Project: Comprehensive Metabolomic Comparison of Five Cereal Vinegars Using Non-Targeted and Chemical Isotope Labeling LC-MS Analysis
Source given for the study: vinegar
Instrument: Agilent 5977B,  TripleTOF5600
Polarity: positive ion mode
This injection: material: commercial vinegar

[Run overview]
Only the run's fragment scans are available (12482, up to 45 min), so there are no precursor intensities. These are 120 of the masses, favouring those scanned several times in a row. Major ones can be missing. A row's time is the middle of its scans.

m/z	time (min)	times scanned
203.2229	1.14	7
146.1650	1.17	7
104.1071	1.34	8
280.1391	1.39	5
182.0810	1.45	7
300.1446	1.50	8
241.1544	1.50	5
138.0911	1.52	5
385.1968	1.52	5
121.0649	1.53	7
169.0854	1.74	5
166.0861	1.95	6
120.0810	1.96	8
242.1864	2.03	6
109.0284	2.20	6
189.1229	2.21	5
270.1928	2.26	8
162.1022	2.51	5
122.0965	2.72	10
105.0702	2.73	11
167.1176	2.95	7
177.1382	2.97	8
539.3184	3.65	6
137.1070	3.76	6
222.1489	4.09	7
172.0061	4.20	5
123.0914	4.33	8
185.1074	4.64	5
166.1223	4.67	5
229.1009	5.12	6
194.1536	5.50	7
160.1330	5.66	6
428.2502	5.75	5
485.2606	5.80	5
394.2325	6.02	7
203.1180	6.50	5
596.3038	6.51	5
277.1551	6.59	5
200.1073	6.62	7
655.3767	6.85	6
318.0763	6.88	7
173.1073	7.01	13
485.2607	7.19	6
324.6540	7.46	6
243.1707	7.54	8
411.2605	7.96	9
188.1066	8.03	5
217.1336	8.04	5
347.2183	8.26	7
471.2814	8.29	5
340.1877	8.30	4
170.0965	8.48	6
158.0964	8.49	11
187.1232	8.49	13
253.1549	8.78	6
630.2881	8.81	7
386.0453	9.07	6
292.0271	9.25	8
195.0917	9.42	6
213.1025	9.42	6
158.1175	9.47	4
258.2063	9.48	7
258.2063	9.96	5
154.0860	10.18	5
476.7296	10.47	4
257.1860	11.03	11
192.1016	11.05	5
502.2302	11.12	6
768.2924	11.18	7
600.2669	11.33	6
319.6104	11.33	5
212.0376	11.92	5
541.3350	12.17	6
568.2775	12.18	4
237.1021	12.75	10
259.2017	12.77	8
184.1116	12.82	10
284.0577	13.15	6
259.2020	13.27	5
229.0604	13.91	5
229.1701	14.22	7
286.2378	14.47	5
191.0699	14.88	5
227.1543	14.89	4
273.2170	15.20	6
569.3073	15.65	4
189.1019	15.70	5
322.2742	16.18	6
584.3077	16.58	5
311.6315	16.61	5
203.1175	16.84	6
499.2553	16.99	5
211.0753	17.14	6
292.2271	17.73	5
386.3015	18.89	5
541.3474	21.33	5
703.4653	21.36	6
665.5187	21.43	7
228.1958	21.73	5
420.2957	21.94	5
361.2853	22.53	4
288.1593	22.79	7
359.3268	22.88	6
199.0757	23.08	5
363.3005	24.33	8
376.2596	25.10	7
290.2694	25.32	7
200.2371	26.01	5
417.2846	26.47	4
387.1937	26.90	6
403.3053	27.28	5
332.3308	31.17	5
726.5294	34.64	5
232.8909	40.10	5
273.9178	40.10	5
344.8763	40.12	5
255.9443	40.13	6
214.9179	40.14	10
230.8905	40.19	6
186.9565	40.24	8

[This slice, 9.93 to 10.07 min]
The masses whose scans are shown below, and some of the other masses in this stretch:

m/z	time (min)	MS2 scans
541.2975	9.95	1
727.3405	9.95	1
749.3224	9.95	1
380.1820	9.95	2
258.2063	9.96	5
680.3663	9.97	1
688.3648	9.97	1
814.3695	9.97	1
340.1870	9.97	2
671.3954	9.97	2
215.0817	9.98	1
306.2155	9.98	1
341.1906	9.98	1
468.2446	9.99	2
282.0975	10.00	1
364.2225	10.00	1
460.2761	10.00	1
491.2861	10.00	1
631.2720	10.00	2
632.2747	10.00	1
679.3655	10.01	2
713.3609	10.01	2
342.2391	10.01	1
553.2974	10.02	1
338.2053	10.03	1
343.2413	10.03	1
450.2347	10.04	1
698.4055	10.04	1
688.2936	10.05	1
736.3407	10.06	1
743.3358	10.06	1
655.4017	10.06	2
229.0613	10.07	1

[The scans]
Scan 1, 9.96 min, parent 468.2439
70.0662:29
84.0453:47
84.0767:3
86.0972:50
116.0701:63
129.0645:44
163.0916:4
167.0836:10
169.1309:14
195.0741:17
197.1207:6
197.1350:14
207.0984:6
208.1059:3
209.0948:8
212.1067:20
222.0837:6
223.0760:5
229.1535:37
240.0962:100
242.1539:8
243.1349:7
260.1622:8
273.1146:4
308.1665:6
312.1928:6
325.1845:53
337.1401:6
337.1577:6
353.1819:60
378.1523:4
Ion C21H34N5O7+, likely [M+H]+ of C21H33N5O7; structure open. Likely class: Polypeptides.
Annotated peaks:
  70.0662 C4H8N+
  84.0453 C4H6NO+
  86.0972 C5H12N+
  116.0701 C5H10NO2+
  207.0984 C7H15N2O5+
  212.1067 C14H14NO+
  222.0837 C5H12N5O5+
  223.0760 C15H11O2+
  242.1539 C16H20NO+
  243.1349 C11H19N2O4+
  260.1622 C11H22N3O4+
  312.1928 C15H26N3O4+
  337.1401 C16H21N2O6+
  337.1577 C20H21N2O3+
  353.1819 C16H25N4O5+
Possible structures for C21H33N5O7 [M+H]+ (probability):
  CCC(C)C(NC(=O)C(CCC(N)=O)NC(=O)C1CCC(=O)N1)C(=O)N1CCCC1C(=O)O (in silico), p=19%
  something else, p=81%

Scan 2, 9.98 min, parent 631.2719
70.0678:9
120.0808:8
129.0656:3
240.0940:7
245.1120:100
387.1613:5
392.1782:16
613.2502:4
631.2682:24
Ion C29H39N6O10+, likely [M+H]+ of C29H38N6O10; structure open. Likely class: Polypeptides.
Annotated peaks:
  120.0808 C8H10N+
  240.0940 C5H14N5O6+
  245.1120 C8H15N5O4+•
  631.2682 C29H39N6O10+ (precursor)
Possible structures for C29H38N6O10 [M+H]+ (probability):
  NC(=O)CCC(NC(=O)C1CCC(=O)N1)C(=O)NC(Cc1ccccc1)C(=O)N1CCCC1C(=O)NC(CCC(=O)O)C(=O)O (in silico), p=21%
  something else, p=79%

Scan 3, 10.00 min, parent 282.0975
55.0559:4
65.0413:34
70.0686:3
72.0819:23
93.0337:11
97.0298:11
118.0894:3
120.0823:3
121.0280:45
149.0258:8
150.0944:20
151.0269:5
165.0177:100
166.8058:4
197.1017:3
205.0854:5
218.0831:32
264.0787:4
Ion C13H16NO6+, likely [M+H]+ of C13H15NO6; structure open.
Annotated peaks:
  72.0819 C4H10N+
  93.0337 C6H5O+
  97.0298 C5H5O2+
  121.0280 C7H5O2+
  165.0177 C8H5O4+
  205.0854 C12H13O3+ (CH3NO3 lost)
  218.0831 C12H12NO3+ (CH2O2 + H2O lost)

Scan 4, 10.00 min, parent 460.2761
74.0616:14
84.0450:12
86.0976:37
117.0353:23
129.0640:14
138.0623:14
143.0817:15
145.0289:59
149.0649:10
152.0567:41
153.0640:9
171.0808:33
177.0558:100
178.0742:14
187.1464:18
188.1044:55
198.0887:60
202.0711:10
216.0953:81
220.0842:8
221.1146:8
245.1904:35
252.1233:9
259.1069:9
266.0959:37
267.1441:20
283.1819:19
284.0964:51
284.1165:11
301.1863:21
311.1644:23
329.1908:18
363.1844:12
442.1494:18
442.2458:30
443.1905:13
Ion formula probably C20H38N5O7+. This ion alone may not settle the call.
Annotated peaks:
  84.0450 C4H6NO+
  86.0976 C5H12N+
  143.0817 C6H11N2O2+
  145.0289 C9H5O2+
  171.0808 C12H11O+
  177.0558 C10H9O3+
  178.0742 C9H10N2O2+•
  188.1044 C7H14N3O3+
  198.0887 C8H12N3O3+
  202.0711 C8H12NO5+
  220.0842 C9H10N5O2+
  221.1146 C8H17N2O5+
  245.1904 C17H25O+
  283.1819 C18H23N2O+
  301.1863 C13H25N4O4+
  311.1644 C18H21N3O2+•
  442.2458 C20H34N4O7+•

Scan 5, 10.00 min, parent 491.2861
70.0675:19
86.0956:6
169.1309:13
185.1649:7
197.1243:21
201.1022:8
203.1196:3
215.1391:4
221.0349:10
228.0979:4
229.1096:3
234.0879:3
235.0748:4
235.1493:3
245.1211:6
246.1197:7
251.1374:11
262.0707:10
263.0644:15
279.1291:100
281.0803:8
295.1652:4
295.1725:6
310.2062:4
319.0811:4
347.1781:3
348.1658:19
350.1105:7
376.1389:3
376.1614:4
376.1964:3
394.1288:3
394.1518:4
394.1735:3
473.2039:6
Ion formula probably C25H39N4O6+.
Annotated peaks:
  86.0956 C5H12N+
  185.1649 C10H21N2O+
  197.1243 C5H17N4O4+
  201.1022 C12H13N2O+
  228.0979 C9H14N3O4+
  262.0707 C13H12NO5+
  279.1291 C9H19N4O6+

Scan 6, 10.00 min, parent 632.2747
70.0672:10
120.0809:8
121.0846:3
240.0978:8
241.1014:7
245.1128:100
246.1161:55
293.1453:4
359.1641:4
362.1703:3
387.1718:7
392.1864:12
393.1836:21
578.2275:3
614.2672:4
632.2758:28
Ion C29H39N6O10+, likely [M+H]+ of C29H38N6O10; structure open. Likely class: Polypeptides. What was isolated is the M+1 isotope of that ion.

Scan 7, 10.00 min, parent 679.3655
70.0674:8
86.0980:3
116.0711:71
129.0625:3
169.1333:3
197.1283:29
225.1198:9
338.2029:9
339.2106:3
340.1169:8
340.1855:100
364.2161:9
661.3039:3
The ion is C32H51N6O10+.
Annotated peaks:
  116.0711 C5H10NO2+
  197.1283 C10H17N2O2+
  225.1198 C6H17N4O5+
  338.2029 C12H28N5O6+

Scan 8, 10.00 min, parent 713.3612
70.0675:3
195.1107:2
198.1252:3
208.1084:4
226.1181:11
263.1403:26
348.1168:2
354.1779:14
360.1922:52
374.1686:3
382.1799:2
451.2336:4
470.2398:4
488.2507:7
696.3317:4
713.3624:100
Ion C34H49N8O9+, likely [M+H]+ of C34H48N8O9; structure open. Likely class: Polypeptides.
Annotated peaks:
  198.1252 C9H16N3O2+
  208.1084 C10H14N3O2+
  263.1403 C14H19N2O3+
  713.3624 C34H49N8O9+ (precursor)

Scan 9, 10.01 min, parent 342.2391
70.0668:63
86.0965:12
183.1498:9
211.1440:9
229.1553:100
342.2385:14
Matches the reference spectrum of diprotin A. Formula C17H31N3O4, ion [M+H]+, structure CCC(C)C(N)C(=O)N1CCCC1C(=O)NC(C(=O)O)C(C)CC. A positional isomer or stereoisomer could give the same spectrum. (Organic acids and derivatives > Carboxylic acids and derivatives).
Annotated peaks:
  86.0965 C5H12N+
  183.1498 C10H19N2O+
  211.1440 C11H19N2O2+
  229.1553 C11H21N2O3+
  342.2385 C17H32N3O4+ (precursor)

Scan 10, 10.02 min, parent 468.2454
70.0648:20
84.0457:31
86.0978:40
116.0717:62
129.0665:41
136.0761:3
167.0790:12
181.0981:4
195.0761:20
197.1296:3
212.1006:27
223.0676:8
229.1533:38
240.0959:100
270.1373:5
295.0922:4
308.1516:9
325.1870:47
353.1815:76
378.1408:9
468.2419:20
Ion C21H34N5O7+, likely [M+H]+ of C21H33N5O7; structure open. Likely class: Polypeptides.
Annotated peaks:
  70.0648 C4H8N+
  84.0457 C4H6NO+
  86.0978 C5H12N+
  116.0717 C5H10NO2+
  129.0665 C5H9N2O2+
  195.0761 C9H11N2O3+
  223.0676 C5H11N4O6+
  308.1516 C16H22NO5+
  325.1870 C15H25N4O4+
  353.1815 C16H25N4O5+
  468.2419 C21H34N5O7+ (precursor)
Possible structures for C21H33N5O7 [M+H]+ (probability):
  CCC(C)C(NC(=O)C(CCC(N)=O)NC(=O)C1CCC(=O)N1)C(=O)N1CCCC1C(=O)O (in silico), p=19%
  something else, p=81%

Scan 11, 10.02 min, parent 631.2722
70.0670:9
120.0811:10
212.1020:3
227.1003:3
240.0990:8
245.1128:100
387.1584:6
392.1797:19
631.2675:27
Ion C29H39N6O10+, likely [M+H]+ of C29H38N6O10; structure open. Likely class: Polypeptides.
Annotated peaks:
  120.0811 C8H10N+
  240.0990 C10H14N3O4+
  245.1128 C10H17N2O5+
  631.2675 C29H39N6O10+ (precursor)
Possible structures for C29H38N6O10 [M+H]+ (probability):
  NC(=O)CCC(NC(=O)C1CCC(=O)N1)C(=O)NC(Cc1ccccc1)C(=O)N1CCCC1C(=O)NC(CCC(=O)O)C(=O)O (in silico), p=21%
  something else, p=79%

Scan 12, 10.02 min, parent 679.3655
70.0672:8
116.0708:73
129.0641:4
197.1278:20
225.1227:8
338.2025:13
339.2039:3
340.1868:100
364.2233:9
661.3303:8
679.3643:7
The ion is C32H51N6O10+.
Annotated peaks:
  116.0708 C5H10NO2+
  338.2025 C12H28N5O6+
  340.1868 C16H26N3O5+
  364.2233 C19H30N3O4+
  679.3643 C32H51N6O10+ (precursor)

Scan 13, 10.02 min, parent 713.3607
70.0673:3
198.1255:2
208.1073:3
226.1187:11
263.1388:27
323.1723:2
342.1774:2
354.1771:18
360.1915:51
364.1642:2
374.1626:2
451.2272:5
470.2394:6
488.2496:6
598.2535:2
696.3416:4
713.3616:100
Ion C34H49N8O9+, likely [M+H]+ of C34H48N8O9; structure open. Likely class: Polypeptides.
Annotated peaks:
  226.1187 C10H16N3O3+
  598.2535 C29H36N5O9+
  696.3416 C34H46N7O9+ (NH3 lost)
  713.3616 C34H49N8O9+ (precursor)

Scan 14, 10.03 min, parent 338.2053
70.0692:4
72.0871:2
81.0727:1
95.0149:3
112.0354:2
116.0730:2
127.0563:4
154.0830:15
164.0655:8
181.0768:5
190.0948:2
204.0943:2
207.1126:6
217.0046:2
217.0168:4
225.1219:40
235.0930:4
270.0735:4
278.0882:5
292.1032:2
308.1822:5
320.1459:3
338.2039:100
Ion C15H29N3NaO4+, likely [M+Na]+ of C15H29N3O4; structure open. This ion alone may not settle the call.
Annotated peaks:
  154.0830 C3H12N3O4+
  190.0948 C8H13N3NaO+
  225.1219 C9H18N2NaO3+
  338.2039 C15H29N3NaO4+ (precursor)

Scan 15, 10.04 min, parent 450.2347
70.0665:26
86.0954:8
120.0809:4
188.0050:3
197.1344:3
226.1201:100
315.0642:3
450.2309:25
Ion formula probably C21H32N5O6+.
Annotated peaks:
  226.1201 C10H16N3O3+
  450.2309 C21H32N5O6+ (precursor)

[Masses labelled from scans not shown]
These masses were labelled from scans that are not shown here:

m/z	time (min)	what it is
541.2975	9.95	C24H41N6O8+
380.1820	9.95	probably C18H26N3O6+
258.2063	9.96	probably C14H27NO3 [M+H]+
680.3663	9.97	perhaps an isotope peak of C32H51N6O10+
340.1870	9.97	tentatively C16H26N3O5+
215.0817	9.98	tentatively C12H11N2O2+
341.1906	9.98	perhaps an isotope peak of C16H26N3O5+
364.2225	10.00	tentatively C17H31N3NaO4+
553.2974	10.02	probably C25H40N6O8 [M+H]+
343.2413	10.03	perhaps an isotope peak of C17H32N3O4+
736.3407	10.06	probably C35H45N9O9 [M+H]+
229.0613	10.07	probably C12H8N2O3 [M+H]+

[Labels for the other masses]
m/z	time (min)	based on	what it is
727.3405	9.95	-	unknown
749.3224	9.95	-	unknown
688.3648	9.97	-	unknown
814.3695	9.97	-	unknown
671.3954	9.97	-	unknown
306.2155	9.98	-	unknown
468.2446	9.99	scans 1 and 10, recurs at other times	probably C21H33N5O7 [M+H]+ (perhaps background, or a peak's tail)
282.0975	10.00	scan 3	probably C13H15NO6 [M+H]+
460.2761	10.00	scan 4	tentatively C20H38N5O7+
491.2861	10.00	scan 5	tentatively C25H39N4O6+
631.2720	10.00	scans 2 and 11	probably C29H38N6O10 [M+H]+
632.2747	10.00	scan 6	perhaps an isotope peak of C29H39N6O10+
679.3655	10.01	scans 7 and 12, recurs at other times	C32H51N6O10+ (perhaps background, or a peak's tail)
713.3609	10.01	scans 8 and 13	probably C34H48N8O9 [M+H]+
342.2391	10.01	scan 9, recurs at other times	putatively diprotin A or an isomer, C17H31N3O4 [M+H]+ (perhaps background, or a peak's tail)
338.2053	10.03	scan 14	probably C15H29N3O4 [M+Na]+
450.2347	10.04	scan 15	tentatively C21H32N5O6+
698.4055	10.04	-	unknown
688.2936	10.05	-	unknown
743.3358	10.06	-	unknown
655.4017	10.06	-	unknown